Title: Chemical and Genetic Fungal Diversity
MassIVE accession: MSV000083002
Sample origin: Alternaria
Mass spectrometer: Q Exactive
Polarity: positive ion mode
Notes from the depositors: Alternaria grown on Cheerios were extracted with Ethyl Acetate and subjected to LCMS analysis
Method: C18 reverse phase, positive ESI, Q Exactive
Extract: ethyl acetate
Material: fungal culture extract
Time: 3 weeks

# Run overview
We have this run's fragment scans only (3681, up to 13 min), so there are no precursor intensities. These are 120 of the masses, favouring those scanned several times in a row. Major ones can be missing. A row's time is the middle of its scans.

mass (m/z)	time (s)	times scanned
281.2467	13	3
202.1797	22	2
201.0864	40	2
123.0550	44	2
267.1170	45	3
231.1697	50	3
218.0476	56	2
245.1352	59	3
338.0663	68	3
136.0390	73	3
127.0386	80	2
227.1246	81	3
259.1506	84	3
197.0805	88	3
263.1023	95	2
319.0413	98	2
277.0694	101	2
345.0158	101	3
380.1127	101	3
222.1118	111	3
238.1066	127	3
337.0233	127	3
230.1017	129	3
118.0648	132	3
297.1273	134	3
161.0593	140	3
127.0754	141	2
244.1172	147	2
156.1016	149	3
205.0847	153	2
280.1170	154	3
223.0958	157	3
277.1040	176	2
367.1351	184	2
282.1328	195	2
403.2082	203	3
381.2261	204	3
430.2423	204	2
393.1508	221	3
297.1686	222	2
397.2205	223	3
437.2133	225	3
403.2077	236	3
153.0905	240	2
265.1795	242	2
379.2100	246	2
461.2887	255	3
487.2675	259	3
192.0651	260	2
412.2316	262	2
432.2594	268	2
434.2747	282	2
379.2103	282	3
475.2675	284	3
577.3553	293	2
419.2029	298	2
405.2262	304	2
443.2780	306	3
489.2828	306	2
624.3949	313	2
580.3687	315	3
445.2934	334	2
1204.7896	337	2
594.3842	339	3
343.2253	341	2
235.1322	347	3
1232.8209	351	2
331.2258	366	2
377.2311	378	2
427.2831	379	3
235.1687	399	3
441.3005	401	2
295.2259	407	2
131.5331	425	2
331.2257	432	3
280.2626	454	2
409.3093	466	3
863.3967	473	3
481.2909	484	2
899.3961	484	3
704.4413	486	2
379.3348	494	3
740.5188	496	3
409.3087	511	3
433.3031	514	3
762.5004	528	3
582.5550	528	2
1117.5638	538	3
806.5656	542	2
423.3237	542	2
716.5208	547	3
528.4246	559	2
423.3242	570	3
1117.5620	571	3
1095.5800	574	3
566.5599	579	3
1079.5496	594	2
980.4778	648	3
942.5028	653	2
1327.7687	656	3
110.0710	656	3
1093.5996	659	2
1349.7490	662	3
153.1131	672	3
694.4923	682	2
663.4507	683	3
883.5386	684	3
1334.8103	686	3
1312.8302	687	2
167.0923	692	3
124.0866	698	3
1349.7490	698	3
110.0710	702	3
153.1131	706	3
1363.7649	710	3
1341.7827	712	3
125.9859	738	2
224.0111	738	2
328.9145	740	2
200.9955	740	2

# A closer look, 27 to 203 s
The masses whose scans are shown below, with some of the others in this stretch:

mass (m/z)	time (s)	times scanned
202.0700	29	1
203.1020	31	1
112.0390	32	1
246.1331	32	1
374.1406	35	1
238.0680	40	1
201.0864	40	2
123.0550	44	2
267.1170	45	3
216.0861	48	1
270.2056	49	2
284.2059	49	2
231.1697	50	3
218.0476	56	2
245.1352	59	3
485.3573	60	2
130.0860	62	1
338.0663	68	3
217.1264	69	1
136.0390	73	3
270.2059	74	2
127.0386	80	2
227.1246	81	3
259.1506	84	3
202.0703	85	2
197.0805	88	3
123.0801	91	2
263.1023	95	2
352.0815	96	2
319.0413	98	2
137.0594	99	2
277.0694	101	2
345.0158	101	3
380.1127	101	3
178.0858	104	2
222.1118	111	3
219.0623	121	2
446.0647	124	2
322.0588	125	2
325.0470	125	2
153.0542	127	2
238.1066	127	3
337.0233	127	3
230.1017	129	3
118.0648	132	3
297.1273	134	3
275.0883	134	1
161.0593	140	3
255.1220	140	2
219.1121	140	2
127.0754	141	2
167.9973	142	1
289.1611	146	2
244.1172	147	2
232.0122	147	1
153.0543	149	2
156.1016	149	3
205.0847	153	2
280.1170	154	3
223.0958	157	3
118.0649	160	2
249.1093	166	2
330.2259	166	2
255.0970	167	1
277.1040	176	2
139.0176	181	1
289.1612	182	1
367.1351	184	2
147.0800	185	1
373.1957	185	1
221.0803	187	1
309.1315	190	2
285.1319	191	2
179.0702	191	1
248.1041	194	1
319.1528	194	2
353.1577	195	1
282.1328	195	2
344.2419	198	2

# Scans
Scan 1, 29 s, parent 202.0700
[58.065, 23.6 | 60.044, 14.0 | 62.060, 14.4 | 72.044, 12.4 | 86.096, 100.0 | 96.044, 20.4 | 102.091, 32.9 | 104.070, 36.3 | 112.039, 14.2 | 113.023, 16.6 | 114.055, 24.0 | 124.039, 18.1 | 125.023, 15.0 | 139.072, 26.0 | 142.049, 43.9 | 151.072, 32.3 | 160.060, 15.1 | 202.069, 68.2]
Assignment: Best ion formula, uncertain: C8H12NO5+. Estimated probability 0.79.
Chance of each structure for C8H13NO6 [M+H-H2O]+:
  CC(=O)NC1C(=O)OC(CO)C(O)C1O (17%)
  something else (83%)
Peak formulas, by exact mass:
  m/z 202.069 precursor
  m/z 160.060 C6H10NO4+ (C2H2O lost)
  m/z 142.049 C6H8NO3+ (C2H4O2 lost)
  m/z 125.023 C6H5O3+ (C2H7NO2 lost)
  m/z 124.039 C6H6NO2+ (C2H6O3 lost)
  m/z 114.055 C5H8NO2+ (C3H4O3 lost)
  m/z 113.023 C5H5O3+ (C3H7NO2 lost)
  m/z 112.039 C5H6NO2+ (C3H6O3 lost)
  m/z 104.070 C4H10NO2+ (C4H2O3 lost)
  m/z 102.091 C5H12NO+ (C3O4 lost)
  m/z 96.044 C5H6NO+
  m/z 86.096 C5H12N+
  m/z 72.044 C3H6NO+
  m/z 62.060 C2H8NO+
  m/z 60.044 C2H6NO+
  m/z 58.065 C3H8N+

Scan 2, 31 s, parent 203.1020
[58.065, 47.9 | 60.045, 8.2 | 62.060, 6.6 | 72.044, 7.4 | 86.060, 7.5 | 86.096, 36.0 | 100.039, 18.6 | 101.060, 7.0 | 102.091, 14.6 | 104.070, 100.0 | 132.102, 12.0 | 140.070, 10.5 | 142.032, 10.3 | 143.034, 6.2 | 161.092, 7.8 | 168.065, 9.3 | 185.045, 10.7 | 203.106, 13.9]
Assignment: Likely formula C8H14N2O4 ([M+H]+, ion C8H15N2O4+). Estimated probability 0.91. Likely class: Carboxylic acids and derivatives.
Chance of each structure for C8H14N2O4 [M+H]+:
  2-[(2-acetamidoacetyl)amino]butanoic acid, CCC(NC(=O)CNC(C)=O)C(=O)O (in silico) (8%)
  2-[(2-acetamidoacetyl)-ethylamino]acetic acid, CCN(CC(=O)O)C(=O)CNC(C)=O (4%)
  something else (88%)
Peak formulas, by exact mass:
  m/z 168.065 C8H10NO3+ (H2O + NH3 lost)
  m/z 161.092 C6H13N2O3+ (C2H2O lost)
  m/z 143.034 C6H7O4+ (C2H8N2 lost)
  m/z 140.070 C7H10NO2+ (CH5NO2 lost)
  m/z 132.102 C6H14NO2+ (C2HNO2 lost)
  m/z 104.070 C4H10NO2+ (C4H5NO2 lost)
  m/z 102.091 C5H12NO+
  m/z 101.060 C5H9O2+
  m/z 100.039 C4H6NO2+
  m/z 86.096 C5H12N+
  m/z 86.060 C4H8NO+
  m/z 72.044 C3H6NO+
  m/z 62.060 C2H8NO+
  m/z 60.045 C2H6NO+
  m/z 58.065 C3H8N+

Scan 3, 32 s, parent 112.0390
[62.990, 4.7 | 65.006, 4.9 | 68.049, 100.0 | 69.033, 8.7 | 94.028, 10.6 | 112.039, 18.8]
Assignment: Likely formula C5H5NO2 ([M+H]+, ion C5H6NO2+). Estimated probability 0.99.
Chance of each structure for C5H5NO2 [M+H]+:
  OC(O)=C1C=CN=C1 (in silico) (7%)
  Pyrrole-2-carboxylic acid, O=C(O)c1ccc[nH]1 (5%)
  6-methylidene-3H-1,3-oxazin-2-one, C=C1C=CNC(=O)O1 (3%)
  2H-oxazepin-7-one, O=C1C=CC=CNO1 (3%)
  something else (82%)
Peak formulas, by exact mass:
  m/z 112.039 precursor
  m/z 94.028 C5H4NO+ (H2O lost)
  m/z 69.033 C4H5O+ (HNCO lost)
  m/z 68.049 C4H6N+ (CO2 lost)

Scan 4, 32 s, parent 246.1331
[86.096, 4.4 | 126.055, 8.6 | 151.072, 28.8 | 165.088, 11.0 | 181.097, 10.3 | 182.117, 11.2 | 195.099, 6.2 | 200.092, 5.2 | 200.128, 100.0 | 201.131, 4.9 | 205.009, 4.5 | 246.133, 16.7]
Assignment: Likely formula C11H19NO5 ([M+H]+, ion C11H20NO5+). Estimated probability 0.85. Likely class: Carboxylic acids and derivatives.
Peak formulas, by exact mass:
  m/z 246.133 precursor
  m/z 200.128 C10H18NO3+ (CH2O2 lost)
  m/z 182.117 C10H16NO2+ (CH2O2 + H2O lost)
  m/z 126.055 C6H8NO2+
  m/z 86.096 C5H12N+

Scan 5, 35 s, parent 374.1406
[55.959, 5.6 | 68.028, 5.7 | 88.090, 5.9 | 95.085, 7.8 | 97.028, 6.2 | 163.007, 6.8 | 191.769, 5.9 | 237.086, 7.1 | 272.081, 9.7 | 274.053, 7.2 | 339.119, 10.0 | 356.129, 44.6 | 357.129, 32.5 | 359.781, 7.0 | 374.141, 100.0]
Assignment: Losses from the precursor: H2O to 356.129. By mass alone: 97.028 C5H5O2+, 95.085 C7H11+.

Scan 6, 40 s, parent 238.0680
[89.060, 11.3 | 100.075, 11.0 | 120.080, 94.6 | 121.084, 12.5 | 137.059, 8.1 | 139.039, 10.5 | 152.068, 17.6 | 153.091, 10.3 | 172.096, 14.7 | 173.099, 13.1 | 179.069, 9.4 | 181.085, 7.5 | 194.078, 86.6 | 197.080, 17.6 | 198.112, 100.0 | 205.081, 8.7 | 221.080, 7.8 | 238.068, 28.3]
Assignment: Likely formula C9H13NO5 ([M+Na]+, ion C9H13NNaO5+). Another ion of the same compound would help confirm this. Estimated probability 0.80.
Peak formulas, by exact mass:
  m/z 238.068 precursor
  m/z 194.078 C8H13NNaO3+ (CO2 lost)
  m/z 152.068 C6H11NNaO2+ (C3H2O3 lost)
  m/z 139.039 C7H7O3+ (C2H6NNaO2 lost)
  m/z 137.059 C8H9O2+
  m/z 120.080 C8H10N+
  m/z 100.075 C5H10NO+
  m/z 89.060 C4H9O2+

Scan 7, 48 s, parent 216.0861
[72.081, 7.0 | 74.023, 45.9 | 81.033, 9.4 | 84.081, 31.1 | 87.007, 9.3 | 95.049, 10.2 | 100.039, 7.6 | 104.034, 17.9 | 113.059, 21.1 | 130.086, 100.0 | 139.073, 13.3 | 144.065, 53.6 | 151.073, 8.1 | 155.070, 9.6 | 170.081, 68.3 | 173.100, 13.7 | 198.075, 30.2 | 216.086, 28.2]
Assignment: Likely formula C9H13NO5 ([M+H]+, ion C9H14NO5+). Estimated probability 0.77.
Peak formulas, by exact mass:
  m/z 216.086 precursor
  m/z 198.075 C9H12NO4+ (H2O lost)
  m/z 170.081 C8H12NO3+ (CH2O2 lost)
  m/z 155.070 C8H11O3+ (CH3NO2 lost)
  m/z 144.065 C6H10NO3+ (C3H4O2 lost)
  m/z 130.086 C6H12NO2+ (C3H2O3 lost)
  m/z 113.059 C6H9O2+
  m/z 104.034 C3H6NO3+
  m/z 100.039 C4H6NO2+
  m/z 95.049 C6H7O+
  m/z 87.007 C3H3O3+
  m/z 84.081 C5H10N+
  m/z 81.033 C5H5O+
  m/z 74.023 C2H4NO2+
  m/z 72.081 C4H10N+

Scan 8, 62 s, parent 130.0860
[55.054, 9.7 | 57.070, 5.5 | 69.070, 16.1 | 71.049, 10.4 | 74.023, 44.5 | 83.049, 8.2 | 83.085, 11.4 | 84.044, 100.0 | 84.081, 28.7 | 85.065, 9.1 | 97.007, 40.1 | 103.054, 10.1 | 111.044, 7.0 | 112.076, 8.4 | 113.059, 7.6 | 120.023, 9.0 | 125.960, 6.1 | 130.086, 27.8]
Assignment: Composition C6H12NO2+; not identified further. Estimated probability 0.98.
Peak formulas, by exact mass:
  m/z 130.086 precursor
  m/z 113.059 C6H9O2+ (NH3 lost)
  m/z 112.076 C6H10NO+ (H2O lost)
  m/z 85.065 C5H9O+ (CH3NO lost)
  m/z 84.081 C5H10N+ (CH2O2 lost)
  m/z 84.044 C4H6NO+ (C2H6O lost)
  m/z 83.049 C5H7O+ (CH5NO lost)
  m/z 74.023 C2H4NO2+ (C4H8 lost)
  m/z 71.049 C4H7O+ (C2H5NO lost)
  m/z 69.070 C5H9+ (CH3NO2 lost)
  m/z 57.070 C4H9+ (C2H3NO2 lost)
  m/z 55.054 C4H7+ (C2H5NO2 lost)

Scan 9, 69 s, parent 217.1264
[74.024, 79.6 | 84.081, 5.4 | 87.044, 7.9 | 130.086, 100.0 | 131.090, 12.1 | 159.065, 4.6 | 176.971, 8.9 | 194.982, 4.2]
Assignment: By mass alone: 87.044 C4H7O2+.

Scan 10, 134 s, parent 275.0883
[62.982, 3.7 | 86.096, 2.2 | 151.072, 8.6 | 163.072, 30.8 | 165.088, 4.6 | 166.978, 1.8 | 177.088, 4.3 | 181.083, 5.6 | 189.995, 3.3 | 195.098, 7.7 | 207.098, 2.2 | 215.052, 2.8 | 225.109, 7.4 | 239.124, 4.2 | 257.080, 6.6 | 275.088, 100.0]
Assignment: Best ion formula, uncertain: C13H16NaO5+. Another ion of the same compound would help confirm this. Estimated probability 0.73.
Peak formulas, by exact mass:
  m/z 275.088 precursor
  m/z 177.088 C9H14NaO2+ (C4H2O3 lost)
  m/z 163.072 C8H12NaO2+
  m/z 151.072 C7H12NaO2+

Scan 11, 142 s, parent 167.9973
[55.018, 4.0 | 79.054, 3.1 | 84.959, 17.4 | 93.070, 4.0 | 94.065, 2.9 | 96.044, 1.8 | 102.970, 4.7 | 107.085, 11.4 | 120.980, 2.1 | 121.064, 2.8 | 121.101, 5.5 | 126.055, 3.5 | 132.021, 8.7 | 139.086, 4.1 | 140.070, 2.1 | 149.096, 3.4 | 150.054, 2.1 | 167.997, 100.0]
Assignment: Losses from the precursor: HCl to 132.021.

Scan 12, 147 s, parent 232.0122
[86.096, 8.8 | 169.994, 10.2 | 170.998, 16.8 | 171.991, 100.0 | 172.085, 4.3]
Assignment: Losses from the precursor: C2H4O2 to 171.991.

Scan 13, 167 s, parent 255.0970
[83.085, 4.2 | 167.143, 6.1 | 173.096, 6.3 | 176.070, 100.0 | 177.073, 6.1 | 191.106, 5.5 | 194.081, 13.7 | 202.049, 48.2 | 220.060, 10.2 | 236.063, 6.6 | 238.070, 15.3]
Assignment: Likely formula C11H11NO5 ([M+NH4]+, ion C11H15N2O5+). Estimated probability 0.84.
Peak formulas, by exact mass:
  m/z 238.070 C11H12NO5+ (NH3 lost)
  m/z 220.060 C11H10NO4+ (H2O + NH3 lost)
  m/z 202.049 C11H8NO3+ (2 H2O + NH3 lost)
  m/z 194.081 C10H12NO3+ (CH3NO2 lost)
  m/z 176.070 C10H10NO2+ (CH5NO3 lost)
  m/z 83.085 C6H11+

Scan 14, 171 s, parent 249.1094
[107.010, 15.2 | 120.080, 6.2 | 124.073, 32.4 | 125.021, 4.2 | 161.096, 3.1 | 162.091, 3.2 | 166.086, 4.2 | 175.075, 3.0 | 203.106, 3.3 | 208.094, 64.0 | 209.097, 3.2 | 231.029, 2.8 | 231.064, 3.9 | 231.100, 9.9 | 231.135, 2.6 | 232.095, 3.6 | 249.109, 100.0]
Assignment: Best ion formula, uncertain: C12H18NaO4+. Another ion of the same compound would help confirm this.

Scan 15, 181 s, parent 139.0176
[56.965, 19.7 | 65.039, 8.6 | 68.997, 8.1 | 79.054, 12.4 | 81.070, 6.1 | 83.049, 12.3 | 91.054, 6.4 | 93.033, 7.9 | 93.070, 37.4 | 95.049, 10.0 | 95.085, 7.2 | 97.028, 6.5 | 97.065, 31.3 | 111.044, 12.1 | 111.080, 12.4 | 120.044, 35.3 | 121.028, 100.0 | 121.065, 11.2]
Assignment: By mass alone: 65.039 C5H5+.

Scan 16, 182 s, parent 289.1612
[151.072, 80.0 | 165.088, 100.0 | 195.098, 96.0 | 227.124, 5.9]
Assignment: Composition C10H21N6O4+; not identified further. Estimated probability 0.95. Likely class: Organooxygen compounds.
Peak formulas, by exact mass:
  m/z 227.124 C8H15N6O2+ (C2H6O2 lost)
  m/z 195.098 C7H11N6O+

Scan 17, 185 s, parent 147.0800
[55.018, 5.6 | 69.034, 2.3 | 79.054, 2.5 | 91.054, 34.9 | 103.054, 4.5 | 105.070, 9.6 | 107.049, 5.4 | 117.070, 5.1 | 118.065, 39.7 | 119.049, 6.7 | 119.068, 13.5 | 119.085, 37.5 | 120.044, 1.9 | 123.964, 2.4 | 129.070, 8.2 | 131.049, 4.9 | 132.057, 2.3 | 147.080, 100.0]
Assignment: Composition C10H11O+; not identified further. Estimated probability 1.00.
Peak formulas, by exact mass:
  m/z 147.080 precursor
  m/z 131.049 C9H7O+ (CH4 lost)
  m/z 129.070 C10H9+ (H2O lost)
  m/z 119.085 C9H11+ (CO lost)
  m/z 119.049 C8H7O+ (C2H4 lost)
  m/z 117.070 C9H9+ (CH2O lost)
  m/z 107.049 C7H7O+ (C3H4 lost)
  m/z 105.070 C8H9+ (C2H2O lost)
  m/z 103.054 C8H7+ (C2H4O lost)
  m/z 91.054 C7H7+ (C3H4O lost)
  m/z 79.054 C6H7+ (C4H4O lost)
  m/z 69.034 C4H5O+ (C6H6 lost)
  m/z 55.018 C3H3O+ (C7H8 lost)

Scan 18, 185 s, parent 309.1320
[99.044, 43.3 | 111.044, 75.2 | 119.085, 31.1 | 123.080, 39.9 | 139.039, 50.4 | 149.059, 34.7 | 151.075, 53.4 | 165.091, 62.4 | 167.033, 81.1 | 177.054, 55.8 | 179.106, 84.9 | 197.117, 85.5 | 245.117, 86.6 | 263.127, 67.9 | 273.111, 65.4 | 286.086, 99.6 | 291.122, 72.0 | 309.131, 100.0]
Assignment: Likely formula C16H20O6 ([M+H]+, ion C16H21O6+). Estimated probability 0.72.
Chance of each structure for C16H20O6 [M+H]+:
  Nemanifuranone F, CC=CC1(C(C)CC2=C(C)C(=O)C(O)O2)OC(=O)C(O)=C1C (7%)
  Cornexistin, CC=C1CC2=C(C(=O)OC2=O)C(CCC)C(O)C(=O)CC1O (4%)
  something else (89%)
Peak formulas, by exact mass:
  m/z 309.131 precursor
  m/z 291.122 C16H19O5+ (H2O lost)
  m/z 273.111 C16H17O4+ (2 H2O lost)
  m/z 263.127 C15H19O4+ (CH2O2 lost)
  m/z 245.117 C15H17O3+ (CH2O2 + H2O lost)
  m/z 197.117 C11H17O3+
  m/z 179.106 C11H15O2+
  m/z 177.054 C10H9O3+
  m/z 167.033 C8H7O4+
  m/z 165.091 C10H13O2+
  m/z 151.075 C9H11O2+
  m/z 149.059 C9H9O2+
  m/z 139.039 C7H7O3+
  m/z 123.080 C8H11O+
  m/z 119.085 C9H11+
  m/z 111.044 C6H7O2+
  m/z 99.044 C5H7O2+

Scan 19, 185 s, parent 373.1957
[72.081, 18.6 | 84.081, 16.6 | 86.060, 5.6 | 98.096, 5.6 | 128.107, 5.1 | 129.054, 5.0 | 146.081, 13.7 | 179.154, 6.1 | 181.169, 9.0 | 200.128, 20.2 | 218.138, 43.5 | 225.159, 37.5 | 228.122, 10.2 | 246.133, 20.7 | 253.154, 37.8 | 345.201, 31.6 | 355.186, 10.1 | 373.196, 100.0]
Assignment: Likely formula C17H28N2O7 ([M+H]+, ion C17H29N2O7+). Estimated probability 0.85.
Peak formulas, by exact mass:
  m/z 373.196 precursor
  m/z 355.186 C17H27N2O6+ (H2O lost)
  m/z 345.201 C16H29N2O6+ (CO lost)
  m/z 253.154 C13H21N2O3+
  m/z 246.133 C11H20NO5+
  m/z 228.122 C11H18NO4+
  m/z 225.159 C12H21N2O2+
  m/z 218.138 C10H20NO4+
  m/z 200.128 C10H18NO3+
  m/z 181.169 C11H21N2+
  m/z 179.154 C11H19N2+
  m/z 146.081 C6H12NO3+
  m/z 129.054 C6H9O3+
  m/z 128.107 C7H14NO+
  m/z 98.096 C6H12N+
  m/z 86.060 C4H8NO+
  m/z 84.081 C5H10N+
  m/z 72.081 C4H10N+

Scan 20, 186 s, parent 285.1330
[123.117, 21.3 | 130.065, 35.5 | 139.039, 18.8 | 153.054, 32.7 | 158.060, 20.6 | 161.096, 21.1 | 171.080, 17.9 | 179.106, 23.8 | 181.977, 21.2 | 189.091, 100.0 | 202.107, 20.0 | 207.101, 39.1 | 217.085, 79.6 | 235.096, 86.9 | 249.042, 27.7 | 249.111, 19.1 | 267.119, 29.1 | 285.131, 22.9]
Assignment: Candidate ion formulas, none certain: C14H21O6+, score 0.49. Losses from the precursor: 2 H2O to 249.111. By mass alone: 153.054 C8H9O3+, 139.039 C7H7O3+, 130.065 C9H8N+, 123.117 C9H15+. Often a marker: 130.065 (indole methylene); isomers are possible.

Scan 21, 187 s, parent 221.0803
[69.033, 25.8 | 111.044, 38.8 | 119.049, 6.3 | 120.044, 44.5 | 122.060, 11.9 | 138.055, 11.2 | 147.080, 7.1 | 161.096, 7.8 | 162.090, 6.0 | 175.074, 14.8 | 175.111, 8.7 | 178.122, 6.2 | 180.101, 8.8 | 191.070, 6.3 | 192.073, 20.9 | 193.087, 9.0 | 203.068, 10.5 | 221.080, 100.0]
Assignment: Composition C12H13O4+; not identified further.

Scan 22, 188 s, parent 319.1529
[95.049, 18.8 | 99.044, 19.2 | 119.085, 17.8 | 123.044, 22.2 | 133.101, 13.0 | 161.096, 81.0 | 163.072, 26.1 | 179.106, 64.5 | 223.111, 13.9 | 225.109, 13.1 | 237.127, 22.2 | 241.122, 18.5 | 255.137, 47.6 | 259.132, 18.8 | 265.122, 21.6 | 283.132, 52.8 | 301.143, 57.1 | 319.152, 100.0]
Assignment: C18H23O5+ fits the precursor's mass; [M+H]+ of C18H22O5. Structure not assigned.
Peak formulas, by exact mass:
  m/z 319.152 precursor
  m/z 301.143 C18H21O4+ (H2O lost)
  m/z 283.132 C18H19O3+ (2 H2O lost)
  m/z 265.122 C18H17O2+ (3 H2O lost)
  m/z 259.132 C16H19O3+ (C2H4O2 lost)
  m/z 255.137 C17H19O2+ (CH2O2 + H2O lost)
  m/z 241.122 C16H17O2+ (C2H6O3 lost)
  m/z 237.127 C17H17O+
  m/z 223.111 C16H15O+
  m/z 179.106 C11H15O2+
  m/z 161.096 C11H13O+
  m/z 133.101 C10H13+
  m/z 123.044 C7H7O2+
  m/z 119.085 C9H11+
  m/z 99.044 C5H7O2+
  m/z 95.049 C6H7O+

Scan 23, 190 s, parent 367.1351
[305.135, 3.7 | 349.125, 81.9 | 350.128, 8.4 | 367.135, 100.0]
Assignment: Likely formula C16H24O8 ([M+Na]+, ion C16H24NaO8+). Estimated probability 0.99.
Peak formulas, by exact mass:
  m/z 367.135 precursor
  m/z 349.125 C16H22NaO7+ (H2O lost)
  m/z 305.135 C15H22NaO5+ (CH2O3 lost)

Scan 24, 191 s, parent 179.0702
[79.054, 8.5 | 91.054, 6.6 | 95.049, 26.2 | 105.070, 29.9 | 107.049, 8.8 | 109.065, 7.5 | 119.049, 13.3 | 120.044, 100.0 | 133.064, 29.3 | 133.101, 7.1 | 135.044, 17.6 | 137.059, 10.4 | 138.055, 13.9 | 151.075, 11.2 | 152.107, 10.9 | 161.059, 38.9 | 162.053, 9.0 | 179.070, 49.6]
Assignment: Likely formula C10H10O3 ([M+H]+, ion C10H11O3+). Estimated probability 0.85.
Peak formulas, by exact mass:
  m/z 179.070 precursor
  m/z 161.059 C10H9O2+ (H2O lost)
  m/z 151.075 C9H11O2+ (CO lost)
  m/z 137.059 C8H9O2+ (C2H2O lost)
  m/z 135.044 C8H7O2+ (C2H4O lost)
  m/z 133.064 C9H9O+ (CH2O2 lost)
  m/z 119.049 C8H7O+ (C2H4O2 lost)
  m/z 109.065 C7H9O+ (C3H2O2 lost)
  m/z 107.049 C7H7O+ (C3H4O2 lost)
  m/z 105.070 C8H9+ (C2H2O3 lost)
  m/z 95.049 C6H7O+ (C4H4O2 lost)
  m/z 91.054 C7H7+ (C3H4O3 lost)
  m/z 79.054 C6H7+

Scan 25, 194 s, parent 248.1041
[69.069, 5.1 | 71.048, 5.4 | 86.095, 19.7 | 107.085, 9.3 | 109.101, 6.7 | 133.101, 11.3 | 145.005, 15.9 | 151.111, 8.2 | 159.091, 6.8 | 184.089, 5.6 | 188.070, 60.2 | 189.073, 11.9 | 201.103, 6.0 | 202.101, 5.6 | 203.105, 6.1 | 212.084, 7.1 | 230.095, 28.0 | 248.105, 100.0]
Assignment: Losses from the precursor: 2 H2O to 212.084, C2H8NO4P to 107.085. By mass alone: 159.091 C10H11N2+, 151.111 C10H15O+, 133.101 C10H13+, 109.101 C8H13+, 107.085 C8H11+.

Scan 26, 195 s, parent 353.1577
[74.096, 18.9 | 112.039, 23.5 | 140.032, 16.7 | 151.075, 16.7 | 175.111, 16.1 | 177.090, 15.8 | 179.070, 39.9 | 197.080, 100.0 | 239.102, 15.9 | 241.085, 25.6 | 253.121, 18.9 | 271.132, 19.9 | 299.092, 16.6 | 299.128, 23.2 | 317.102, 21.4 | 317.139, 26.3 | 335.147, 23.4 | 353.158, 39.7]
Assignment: Best ion formula, uncertain: C18H25O7+. Estimated probability 0.65.
Peak formulas, by exact mass:
  m/z 353.158 precursor
  m/z 335.147 C18H23O6+ (H2O lost)
  m/z 317.139 C18H21O5+ (2 H2O lost)
  m/z 271.132 C17H19O3+
  m/z 253.121 C17H17O2+
  m/z 241.085 C15H13O3+
  m/z 197.080 C10H13O4+
  m/z 179.070 C10H11O3+
  m/z 177.090 C11H13O2+
  m/z 175.111 C12H15O+
  m/z 151.075 C9H11O2+

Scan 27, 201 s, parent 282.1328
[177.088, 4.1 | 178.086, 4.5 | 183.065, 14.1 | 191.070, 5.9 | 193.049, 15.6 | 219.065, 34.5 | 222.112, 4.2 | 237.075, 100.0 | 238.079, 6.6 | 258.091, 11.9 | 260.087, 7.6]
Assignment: Likely formula C14H16O5 ([M+NH4]+, ion C14H20NO5+). Estimated probability 0.94.
Peak formulas, by exact mass:
  m/z 237.075 C12H13O5+ (C2H7N lost)
  m/z 222.112 C12H16NO3+ (C2H4O2 lost)
  m/z 219.065 C12H11O4+
  m/z 193.049 C10H9O4+ (C4H11NO lost)
  m/z 191.070 C11H11O3+ (C3H9NO2 lost)
  m/z 183.065 C9H11O4+ (C5H9NO lost)
  m/z 178.086 C10H12NO2+

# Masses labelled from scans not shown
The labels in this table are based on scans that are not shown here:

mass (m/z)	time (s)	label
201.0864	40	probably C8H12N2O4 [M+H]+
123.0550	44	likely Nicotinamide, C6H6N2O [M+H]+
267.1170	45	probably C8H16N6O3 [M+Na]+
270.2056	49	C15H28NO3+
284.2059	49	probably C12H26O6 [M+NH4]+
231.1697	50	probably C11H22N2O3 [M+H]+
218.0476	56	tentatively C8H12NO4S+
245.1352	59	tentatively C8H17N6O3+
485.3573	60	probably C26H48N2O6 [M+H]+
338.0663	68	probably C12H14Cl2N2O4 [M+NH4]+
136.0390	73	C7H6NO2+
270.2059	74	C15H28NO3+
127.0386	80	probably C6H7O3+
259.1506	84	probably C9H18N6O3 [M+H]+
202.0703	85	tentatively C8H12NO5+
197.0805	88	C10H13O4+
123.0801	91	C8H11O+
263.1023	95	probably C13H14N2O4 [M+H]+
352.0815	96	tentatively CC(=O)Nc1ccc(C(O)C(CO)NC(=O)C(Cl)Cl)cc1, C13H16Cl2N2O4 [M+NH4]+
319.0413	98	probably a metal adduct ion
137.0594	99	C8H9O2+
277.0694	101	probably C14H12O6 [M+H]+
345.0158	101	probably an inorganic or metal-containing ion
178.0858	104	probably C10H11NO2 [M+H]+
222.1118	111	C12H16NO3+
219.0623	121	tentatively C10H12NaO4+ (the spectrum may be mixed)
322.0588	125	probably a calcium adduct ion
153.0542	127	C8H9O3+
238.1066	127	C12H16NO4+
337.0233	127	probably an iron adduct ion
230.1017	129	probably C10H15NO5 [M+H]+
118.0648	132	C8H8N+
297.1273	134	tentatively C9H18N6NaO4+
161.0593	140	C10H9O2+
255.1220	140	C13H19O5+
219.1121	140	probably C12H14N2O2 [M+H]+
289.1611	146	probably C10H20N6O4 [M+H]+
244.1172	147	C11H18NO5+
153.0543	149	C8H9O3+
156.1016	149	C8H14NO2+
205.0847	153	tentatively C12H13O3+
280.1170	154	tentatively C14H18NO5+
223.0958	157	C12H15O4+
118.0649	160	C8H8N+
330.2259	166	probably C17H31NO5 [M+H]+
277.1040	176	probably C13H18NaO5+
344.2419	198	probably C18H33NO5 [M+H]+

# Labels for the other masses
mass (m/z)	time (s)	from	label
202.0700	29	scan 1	tentatively C8H12NO5+
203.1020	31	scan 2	probably C8H14N2O4 [M+H]+
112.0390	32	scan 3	probably C5H5NO2 [M+H]+
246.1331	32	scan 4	probably C11H19NO5 [M+H]+
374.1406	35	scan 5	unlabelled
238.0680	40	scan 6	probably C9H13NO5 [M+Na]+
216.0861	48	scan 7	probably C9H13NO5 [M+H]+
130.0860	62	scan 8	C6H12NO2+
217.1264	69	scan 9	unlabelled
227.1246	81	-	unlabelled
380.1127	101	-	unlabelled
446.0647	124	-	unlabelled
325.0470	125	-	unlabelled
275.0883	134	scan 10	tentatively C13H16NaO5+
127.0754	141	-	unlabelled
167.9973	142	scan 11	unlabelled
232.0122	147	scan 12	unlabelled
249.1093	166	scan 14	tentatively C12H18NaO4+
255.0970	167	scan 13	probably C11H11NO5 [M+NH4]+
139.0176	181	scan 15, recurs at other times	unlabelled (perhaps background, or a peak's tail)
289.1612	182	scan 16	C10H21N6O4+
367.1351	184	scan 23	probably C16H24O8 [M+Na]+
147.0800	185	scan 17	C10H11O+
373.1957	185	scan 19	probably C17H28N2O7 [M+H]+
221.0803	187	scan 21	probably C12H13O4+
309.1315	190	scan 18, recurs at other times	probably C16H20O6 [M+H]+ (perhaps background, or a peak's tail)
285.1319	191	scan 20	unlabelled
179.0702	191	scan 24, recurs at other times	probably C10H10O3 [M+H]+ (perhaps background, or a peak's tail)
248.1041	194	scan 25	unlabelled
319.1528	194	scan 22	probably C18H22O5 [M+H]+
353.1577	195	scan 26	tentatively C18H25O7+
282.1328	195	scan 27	probably C14H16O5 [M+NH4]+